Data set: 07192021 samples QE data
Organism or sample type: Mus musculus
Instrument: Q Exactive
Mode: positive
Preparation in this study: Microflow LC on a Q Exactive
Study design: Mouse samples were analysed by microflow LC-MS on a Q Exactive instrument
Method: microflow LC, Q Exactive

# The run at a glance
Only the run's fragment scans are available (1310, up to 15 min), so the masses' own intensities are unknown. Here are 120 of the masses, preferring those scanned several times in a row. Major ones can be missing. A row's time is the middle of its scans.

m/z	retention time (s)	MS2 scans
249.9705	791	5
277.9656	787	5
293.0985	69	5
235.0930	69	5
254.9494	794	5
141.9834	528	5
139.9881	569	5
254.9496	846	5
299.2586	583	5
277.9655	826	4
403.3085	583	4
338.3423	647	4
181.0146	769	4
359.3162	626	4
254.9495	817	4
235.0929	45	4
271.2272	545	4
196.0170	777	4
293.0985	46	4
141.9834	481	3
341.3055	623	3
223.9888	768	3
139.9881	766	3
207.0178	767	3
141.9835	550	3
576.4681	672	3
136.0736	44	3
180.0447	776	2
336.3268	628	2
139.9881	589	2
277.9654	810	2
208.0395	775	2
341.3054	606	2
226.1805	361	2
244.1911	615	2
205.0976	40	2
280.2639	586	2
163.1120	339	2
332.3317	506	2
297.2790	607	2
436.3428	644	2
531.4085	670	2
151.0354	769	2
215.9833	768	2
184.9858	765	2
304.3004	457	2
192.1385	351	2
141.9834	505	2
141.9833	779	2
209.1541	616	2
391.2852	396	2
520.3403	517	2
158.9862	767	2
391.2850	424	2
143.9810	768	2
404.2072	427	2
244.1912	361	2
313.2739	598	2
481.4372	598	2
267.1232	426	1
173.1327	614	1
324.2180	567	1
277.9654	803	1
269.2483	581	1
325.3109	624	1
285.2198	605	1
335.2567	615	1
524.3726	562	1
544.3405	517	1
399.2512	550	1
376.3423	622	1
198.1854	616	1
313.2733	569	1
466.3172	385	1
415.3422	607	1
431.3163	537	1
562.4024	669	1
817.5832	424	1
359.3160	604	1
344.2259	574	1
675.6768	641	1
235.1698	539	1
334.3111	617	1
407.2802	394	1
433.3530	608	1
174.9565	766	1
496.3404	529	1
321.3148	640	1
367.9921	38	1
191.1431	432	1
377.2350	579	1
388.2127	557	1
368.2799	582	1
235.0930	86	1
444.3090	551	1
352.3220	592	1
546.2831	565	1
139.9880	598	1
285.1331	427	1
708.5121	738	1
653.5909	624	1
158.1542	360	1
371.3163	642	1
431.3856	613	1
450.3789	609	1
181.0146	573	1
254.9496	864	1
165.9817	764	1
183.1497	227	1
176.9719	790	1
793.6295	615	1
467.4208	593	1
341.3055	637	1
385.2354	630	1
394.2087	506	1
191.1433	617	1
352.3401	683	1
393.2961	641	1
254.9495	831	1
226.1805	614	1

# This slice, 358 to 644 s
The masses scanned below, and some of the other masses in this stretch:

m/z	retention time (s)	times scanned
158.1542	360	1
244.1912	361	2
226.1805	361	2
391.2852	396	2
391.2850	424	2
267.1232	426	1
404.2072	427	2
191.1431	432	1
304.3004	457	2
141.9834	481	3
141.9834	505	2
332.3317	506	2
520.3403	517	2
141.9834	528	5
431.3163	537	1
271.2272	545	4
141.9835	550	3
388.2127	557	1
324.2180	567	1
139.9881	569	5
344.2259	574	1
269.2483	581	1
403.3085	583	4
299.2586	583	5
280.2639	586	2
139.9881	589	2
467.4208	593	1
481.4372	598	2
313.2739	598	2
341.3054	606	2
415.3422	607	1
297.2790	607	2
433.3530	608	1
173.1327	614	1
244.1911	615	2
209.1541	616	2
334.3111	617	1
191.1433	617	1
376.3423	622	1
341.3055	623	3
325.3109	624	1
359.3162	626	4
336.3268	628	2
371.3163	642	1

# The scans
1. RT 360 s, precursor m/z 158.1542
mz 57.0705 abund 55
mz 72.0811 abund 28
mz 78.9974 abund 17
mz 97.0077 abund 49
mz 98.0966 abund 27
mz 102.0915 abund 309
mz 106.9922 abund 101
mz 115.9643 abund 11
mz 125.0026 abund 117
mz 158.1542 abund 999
Ion formula C9H20NO+; adduct and structure open.
Peak assignments:
  158.1542: precursor
  102.0915: C5H12NO+ (C4H8 lost)
  98.0966: C6H12N+ (C3H8O lost)
  72.0811: C4H10N+ (C5H10O lost)
  57.0705: C4H9+

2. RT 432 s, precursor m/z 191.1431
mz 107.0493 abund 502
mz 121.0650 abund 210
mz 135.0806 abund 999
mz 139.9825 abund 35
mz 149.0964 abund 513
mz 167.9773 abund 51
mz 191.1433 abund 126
Ion formula C13H19O+; adduct and structure open.
Peak assignments:
  191.1433: precursor
  149.0964: C10H13O+ (C3H6 lost)
  135.0806: C9H11O+ (C4H8 lost)
  121.0650: C8H9O+ (C5H10 lost)
  107.0493: C7H7O+ (C6H12 lost)

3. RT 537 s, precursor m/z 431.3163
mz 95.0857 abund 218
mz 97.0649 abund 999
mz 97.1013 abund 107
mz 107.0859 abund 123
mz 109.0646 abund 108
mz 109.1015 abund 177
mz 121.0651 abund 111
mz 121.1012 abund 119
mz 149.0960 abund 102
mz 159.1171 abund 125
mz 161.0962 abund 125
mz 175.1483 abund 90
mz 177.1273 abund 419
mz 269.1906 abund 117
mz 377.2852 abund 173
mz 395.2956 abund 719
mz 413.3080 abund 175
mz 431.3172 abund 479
Ion formula C27H43O4+; adduct and structure open. Likely class: Steroids and steroid derivatives.
Peak assignments:
  431.3172: precursor
  395.2956: C27H39O2+ (2 H2O lost)
  377.2852: C27H37O+ (3 H2O lost)
  269.1906: C19H25O+
  177.1273: C12H17O+
  175.1483: C13H19+
  161.0962: C11H13O+
  159.1171: C12H15+
  149.0960: C10H13O+
  121.1012: C9H13+
  121.0651: C8H9O+
  109.1015: C8H13+
  109.0646: C7H9O+
  107.0859: C8H11+
  97.1013: C7H13+
  97.0649: C6H9O+
  95.0857: C7H11+

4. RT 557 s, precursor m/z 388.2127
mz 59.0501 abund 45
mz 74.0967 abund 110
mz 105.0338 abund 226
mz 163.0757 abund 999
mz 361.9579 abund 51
Ion formula C22H30NO5+; adduct and structure open.
Peak assignments:
  163.0757: C10H11O2+
  105.0338: C7H5O+
  74.0967: C4H12N+
  59.0501: C3H7O+

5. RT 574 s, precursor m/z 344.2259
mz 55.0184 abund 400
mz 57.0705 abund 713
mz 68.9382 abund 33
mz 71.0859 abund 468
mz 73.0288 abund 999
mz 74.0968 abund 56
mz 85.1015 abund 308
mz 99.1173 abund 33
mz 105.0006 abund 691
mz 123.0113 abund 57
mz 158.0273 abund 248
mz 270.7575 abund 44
C18H34NO3S+; most likely C18H33NO3S as [M+H]+. No structure assigned.
Peak assignments:
  158.0273: C6H8NO2S+
  123.0113: C3H7O3S+
  105.0006: C3H5O2S+
  85.1015: C6H13+
  74.0968: C4H12N+
  73.0288: C3H5O2+
  71.0859: C5H11+
  57.0705: C4H9+
  55.0184: C3H3O+
Candidates for C18H33NO3S [M+H]+, with the chance of each:
  CCCCCCCCCCCCOC(=O)CCS(=O)CCC#N (in silico), p=0.15
  not listed, p=0.85

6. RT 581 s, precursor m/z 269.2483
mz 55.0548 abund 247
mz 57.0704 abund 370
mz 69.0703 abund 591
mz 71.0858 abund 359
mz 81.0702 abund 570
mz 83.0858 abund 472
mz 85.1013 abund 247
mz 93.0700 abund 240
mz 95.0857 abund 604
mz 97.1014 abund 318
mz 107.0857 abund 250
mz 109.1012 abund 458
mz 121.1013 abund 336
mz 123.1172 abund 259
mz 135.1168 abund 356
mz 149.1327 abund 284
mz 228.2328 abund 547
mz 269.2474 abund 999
Ion formula C17H33O2+; adduct and structure open.
Peak assignments:
  269.2474: precursor
  135.1168: C10H15+
  123.1172: C9H15+
  121.1013: C9H13+
  109.1012: C8H13+
  107.0857: C8H11+
  97.1014: C7H13+
  95.0857: C7H11+
  93.0700: C7H9+
  85.1013: C6H13+
  83.0858: C6H11+
  81.0702: C6H9+
  71.0858: C5H11+
  69.0703: C5H9+
  57.0704: C4H9+
  55.0548: C4H7+

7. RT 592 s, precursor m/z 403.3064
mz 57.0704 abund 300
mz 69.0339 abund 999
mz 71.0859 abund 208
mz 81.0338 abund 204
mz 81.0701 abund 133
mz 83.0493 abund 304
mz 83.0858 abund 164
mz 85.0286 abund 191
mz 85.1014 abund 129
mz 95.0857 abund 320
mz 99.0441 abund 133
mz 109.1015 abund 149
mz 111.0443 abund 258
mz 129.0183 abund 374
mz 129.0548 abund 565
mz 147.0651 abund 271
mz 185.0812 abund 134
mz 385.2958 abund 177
Ion formula C22H43O6+; adduct and structure open.
Peak assignments:
  385.2958: C22H41O5+ (H2O lost)
  185.0812: C9H13O4+
  147.0651: C6H11O4+
  129.0548: C6H9O3+
  129.0183: C5H5O4+
  111.0443: C6H7O2+
  109.1015: C8H13+
  99.0441: C5H7O2+
  95.0857: C7H11+
  85.1014: C6H13+
  85.0286: C4H5O2+
  83.0858: C6H11+
  83.0493: C5H7O+
  81.0701: C6H9+
  81.0338: C5H5O+
  71.0859: C5H11+
  69.0339: C4H5O+
  57.0704: C4H9+

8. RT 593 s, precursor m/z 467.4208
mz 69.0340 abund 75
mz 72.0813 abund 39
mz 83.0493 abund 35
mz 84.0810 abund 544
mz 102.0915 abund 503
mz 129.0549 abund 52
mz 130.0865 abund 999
Level 4: C28H54N2O3 | [M+H]+.
Peak assignments:
  130.0865: C6H12NO2+
  129.0549: C6H9O3+
  102.0915: C5H12NO+
  84.0810: C5H10N+
  69.0340: C4H5O+

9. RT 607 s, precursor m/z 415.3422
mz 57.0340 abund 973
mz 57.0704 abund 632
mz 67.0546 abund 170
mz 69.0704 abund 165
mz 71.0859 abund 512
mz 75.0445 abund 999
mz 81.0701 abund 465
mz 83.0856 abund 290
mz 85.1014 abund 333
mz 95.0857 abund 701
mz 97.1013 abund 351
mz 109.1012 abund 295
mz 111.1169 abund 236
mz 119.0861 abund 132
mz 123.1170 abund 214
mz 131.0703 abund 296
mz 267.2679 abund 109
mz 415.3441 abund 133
Ion formula C24H47O5+; adduct and structure open.
Peak assignments:
  415.3441: precursor
  267.2679: C18H35O+
  131.0703: C6H11O3+
  123.1170: C9H15+
  119.0861: C9H11+
  111.1169: C8H15+
  109.1012: C8H13+
  97.1013: C7H13+
  95.0857: C7H11+
  85.1014: C6H13+
  83.0856: C6H11+
  81.0701: C6H9+
  75.0445: C3H7O2+
  71.0859: C5H11+
  69.0704: C5H9+
  67.0546: C5H7+
  57.0704: C4H9+
  57.0340: C3H5O+

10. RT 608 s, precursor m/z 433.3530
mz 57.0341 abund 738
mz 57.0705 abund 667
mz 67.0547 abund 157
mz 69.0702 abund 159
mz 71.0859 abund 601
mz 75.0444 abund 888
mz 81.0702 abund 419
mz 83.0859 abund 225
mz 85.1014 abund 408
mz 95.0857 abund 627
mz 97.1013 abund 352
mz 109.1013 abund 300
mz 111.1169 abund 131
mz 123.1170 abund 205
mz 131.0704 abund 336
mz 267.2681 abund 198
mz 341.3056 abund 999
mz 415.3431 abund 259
[M+H]+ of C24H48O6; a weak lead is 3-(2,3-Dihydroxypropoxy)-2-hydroxypropyl stearate, CCCCCCCCCCCCCCCCCC(=O)OCC(O)COCC(O)CO or something close to it.
Peak assignments:
  415.3431: C24H47O5+ (H2O lost)
  341.3056: C21H41O3+ (C3H8O3 lost)
  267.2681: C18H35O+
  131.0704: C6H11O3+
  123.1170: C9H15+
  111.1169: C8H15+
  109.1013: C8H13+
  97.1013: C7H13+
  95.0857: C7H11+
  85.1014: C6H13+
  83.0859: C6H11+
  81.0702: C6H9+
  75.0444: C3H7O2+
  71.0859: C5H11+
  69.0702: C5H9+
  67.0547: C5H7+
  57.0705: C4H9+
  57.0341: C3H5O+

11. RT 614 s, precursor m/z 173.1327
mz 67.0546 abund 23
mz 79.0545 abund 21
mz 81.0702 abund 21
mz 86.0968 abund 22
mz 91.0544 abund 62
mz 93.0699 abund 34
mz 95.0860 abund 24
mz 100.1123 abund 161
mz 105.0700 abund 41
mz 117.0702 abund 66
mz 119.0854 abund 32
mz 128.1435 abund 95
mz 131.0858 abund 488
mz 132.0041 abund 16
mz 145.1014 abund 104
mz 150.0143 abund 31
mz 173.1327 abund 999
Ion formula C13H17+; adduct and structure open.
Peak assignments:
  173.1327: precursor
  145.1014: C11H13+ (C2H4 lost)
  131.0858: C10H11+ (C3H6 lost)
  119.0854: C9H11+ (C4H6 lost)
  117.0702: C9H9+ (C4H8 lost)
  105.0700: C8H9+ (C5H8 lost)
  95.0860: C7H11+ (C6H6 lost)
  93.0699: C7H9+ (C6H8 lost)
  91.0544: C7H7+ (C6H10 lost)
  81.0702: C6H9+ (C7H8 lost)
  79.0545: C6H7+ (C7H10 lost)
  67.0546: C5H7+

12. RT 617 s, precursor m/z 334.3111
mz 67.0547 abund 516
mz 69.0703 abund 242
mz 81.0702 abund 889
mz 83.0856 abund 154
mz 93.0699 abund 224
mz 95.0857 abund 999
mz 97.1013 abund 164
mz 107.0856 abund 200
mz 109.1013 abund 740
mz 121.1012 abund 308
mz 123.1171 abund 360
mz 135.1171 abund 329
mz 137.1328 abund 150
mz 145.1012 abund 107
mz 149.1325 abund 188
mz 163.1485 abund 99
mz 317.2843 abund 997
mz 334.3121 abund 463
Ion formula C22H40NO+; adduct and structure open.
Peak assignments:
  334.3121: precursor
  317.2843: C22H37O+ (NH3 lost)
  163.1485: C12H19+
  149.1325: C11H17+
  145.1012: C11H13+
  137.1328: C10H17+
  135.1171: C10H15+
  123.1171: C9H15+
  121.1012: C9H13+
  109.1013: C8H13+
  107.0856: C8H11+
  97.1013: C7H13+
  95.0857: C7H11+
  93.0699: C7H9+
  83.0856: C6H11+
  81.0702: C6H9+
  69.0703: C5H9+
  67.0547: C5H7+

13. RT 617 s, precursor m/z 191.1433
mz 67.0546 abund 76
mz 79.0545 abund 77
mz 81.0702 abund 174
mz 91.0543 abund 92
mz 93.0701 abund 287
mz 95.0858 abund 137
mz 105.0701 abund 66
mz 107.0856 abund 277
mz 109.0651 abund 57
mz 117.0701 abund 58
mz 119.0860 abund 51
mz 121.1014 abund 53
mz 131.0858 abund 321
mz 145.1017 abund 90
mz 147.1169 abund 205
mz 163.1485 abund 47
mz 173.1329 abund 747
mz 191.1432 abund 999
Ion formula C13H19O+; adduct and structure open.
Peak assignments:
  191.1432: precursor
  173.1329: C13H17+ (H2O lost)
  163.1485: C12H19+ (CO lost)
  147.1169: C11H15+ (C2H4O lost)
  145.1017: C11H13+ (C2H6O lost)
  131.0858: C10H11+ (C3H8O lost)
  121.1014: C9H13+ (C4H6O lost)
  119.0860: C9H11+ (C4H8O lost)
  117.0701: C9H9+ (C4H10O lost)
  109.0651: C7H9O+ (C6H10 lost)
  107.0856: C8H11+ (C5H8O lost)
  105.0701: C8H9+ (C5H10O lost)
  95.0858: C7H11+ (C6H8O lost)
  93.0701: C7H9+ (C6H10O lost)
  91.0543: C7H7+
  81.0702: C6H9+
  79.0545: C6H7+
  67.0546: C5H7+

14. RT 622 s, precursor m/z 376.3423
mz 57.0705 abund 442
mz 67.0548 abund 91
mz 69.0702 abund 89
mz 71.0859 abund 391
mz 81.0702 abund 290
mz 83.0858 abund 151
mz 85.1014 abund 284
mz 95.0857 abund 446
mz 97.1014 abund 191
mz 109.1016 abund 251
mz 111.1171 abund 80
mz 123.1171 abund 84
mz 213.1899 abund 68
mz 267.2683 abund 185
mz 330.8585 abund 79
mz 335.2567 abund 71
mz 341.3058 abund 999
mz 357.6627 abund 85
C21H42O4, [M+NH4]+: MG 18:0 or an isomer (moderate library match).
Peak assignments:
  341.3058: C21H41O3+ (H2O + NH3 lost)
  267.2683: C18H35O+
  123.1171: C9H15+
  111.1171: C8H15+
  109.1016: C8H13+
  97.1014: C7H13+
  95.0857: C7H11+
  85.1014: C6H13+
  83.0858: C6H11+
  81.0702: C6H9+
  71.0859: C5H11+

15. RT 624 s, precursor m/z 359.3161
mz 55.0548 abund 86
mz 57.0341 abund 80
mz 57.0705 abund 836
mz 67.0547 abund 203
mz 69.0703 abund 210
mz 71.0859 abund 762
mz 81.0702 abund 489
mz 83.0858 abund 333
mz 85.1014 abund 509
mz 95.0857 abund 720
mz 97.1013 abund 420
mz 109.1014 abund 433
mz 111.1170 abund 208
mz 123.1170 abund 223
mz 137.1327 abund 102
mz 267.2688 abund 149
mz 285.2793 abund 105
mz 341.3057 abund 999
Comes out with scan 14, and together they fit one molecule, C21H42O4, as [M+NH4]+ there and [M+H]+ here. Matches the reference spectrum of MG 18:0: C21H42O4, ion [M+H]+.
Peak assignments:
  341.3057: C21H41O3+ (H2O lost)
  285.2793: C18H37O2+ (C3H6O2 lost)
  267.2688: C18H35O+ (C3H8O3 lost)
  137.1327: C10H17+
  123.1170: C9H15+
  111.1170: C8H15+
  109.1014: C8H13+
  97.1013: C7H13+
  95.0857: C7H11+
  85.1014: C6H13+
  83.0858: C6H11+
  81.0702: C6H9+
  71.0859: C5H11+
  69.0703: C5H9+
  67.0547: C5H7+
  57.0705: C4H9+
  57.0341: C3H5O+
  55.0548: C4H7+

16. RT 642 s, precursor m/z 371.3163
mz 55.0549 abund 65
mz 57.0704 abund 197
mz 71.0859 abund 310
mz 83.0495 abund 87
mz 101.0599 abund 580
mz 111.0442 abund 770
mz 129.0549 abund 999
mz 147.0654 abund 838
[M+H]+, C22H42O4, CCCCC(CC)COC(=O)CCCCC(=O)OCC(CC)CCCC, Di(2-ethylhexyl) adipate [level 2].
Peak assignments:
  147.0654: C6H11O4+
  129.0549: C6H9O3+
  111.0442: C6H7O2+
  101.0599: C5H9O2+
  83.0495: C5H7O+
  71.0859: C5H11+
  57.0704: C4H9+ from *CCCC
  55.0549: C4H7+

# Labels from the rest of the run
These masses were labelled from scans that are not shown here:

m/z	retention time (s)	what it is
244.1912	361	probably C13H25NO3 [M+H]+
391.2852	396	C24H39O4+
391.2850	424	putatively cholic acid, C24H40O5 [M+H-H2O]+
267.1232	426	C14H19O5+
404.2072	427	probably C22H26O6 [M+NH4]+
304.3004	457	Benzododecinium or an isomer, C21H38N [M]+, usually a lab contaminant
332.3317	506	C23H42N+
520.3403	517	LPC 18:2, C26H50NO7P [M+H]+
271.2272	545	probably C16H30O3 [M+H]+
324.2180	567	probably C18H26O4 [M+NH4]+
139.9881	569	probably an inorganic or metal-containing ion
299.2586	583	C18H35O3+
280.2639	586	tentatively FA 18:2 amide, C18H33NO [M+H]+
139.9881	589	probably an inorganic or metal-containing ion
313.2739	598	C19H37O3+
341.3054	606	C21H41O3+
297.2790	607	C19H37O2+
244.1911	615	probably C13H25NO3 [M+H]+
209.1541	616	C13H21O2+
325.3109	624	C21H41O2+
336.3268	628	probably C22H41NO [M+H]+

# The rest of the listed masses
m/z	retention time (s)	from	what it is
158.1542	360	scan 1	C9H20NO+
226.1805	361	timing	probably [M+H-H2O]+ of the molecule that gives 244.1912 (C13H25NO3)
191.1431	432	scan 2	C13H19O+
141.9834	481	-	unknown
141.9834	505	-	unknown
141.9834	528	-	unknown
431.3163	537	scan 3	C27H43O4+
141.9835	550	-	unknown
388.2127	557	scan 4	C22H30NO5+
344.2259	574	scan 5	probably C18H33NO3S [M+H]+
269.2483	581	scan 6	C17H33O2+
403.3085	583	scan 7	C22H43O6+
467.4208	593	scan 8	probably C28H54N2O3 [M+H]+
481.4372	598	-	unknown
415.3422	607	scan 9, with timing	probably [M+H-H2O]+ of the molecule that gives 433.3530 (C24H48O6), usually a lab contaminant
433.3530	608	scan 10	tentatively 3-(2,3-Dihydroxypropoxy)-2-hydroxypropyl stearate or an isomer, C24H48O6 [M+H]+, usually a lab contaminant
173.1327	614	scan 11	C13H17+
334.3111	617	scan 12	C22H40NO+
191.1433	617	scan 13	C13H19O+
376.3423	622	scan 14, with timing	probably [M+NH4]+ of the molecule that gives 359.3162 (putatively MG 18:0)
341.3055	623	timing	probably [M+H-H2O]+ of the molecule that gives 359.3162 (putatively MG 18:0)
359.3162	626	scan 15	putatively MG 18:0, C21H42O4 [M+H]+
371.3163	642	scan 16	putatively Di(2-ethylhexyl) adipate, C22H42O4 [M+H]+, usually a lab contaminant

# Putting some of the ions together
- At 361 s, 2 masses probably come from one molecule, C13H25NO3: 244.1912 [M+H]+ and 226.1805 [M+H-H2O]+.
- At 608 s, 2 masses probably come from one molecule, tentatively 3-(2,3-Dihydroxypropoxy)-2-hydroxypropyl stearate or an isomer (C24H48O6), usually a lab contaminant: 433.3530 [M+H]+ and 415.3422 [M+H-H2O]+.
- At 626 s, 3 masses probably come from one molecule, putatively MG 18:0 (C21H42O4): 359.3162 [M+H]+, 376.3423 [M+NH4]+ and 341.3055 [M+H-H2O]+.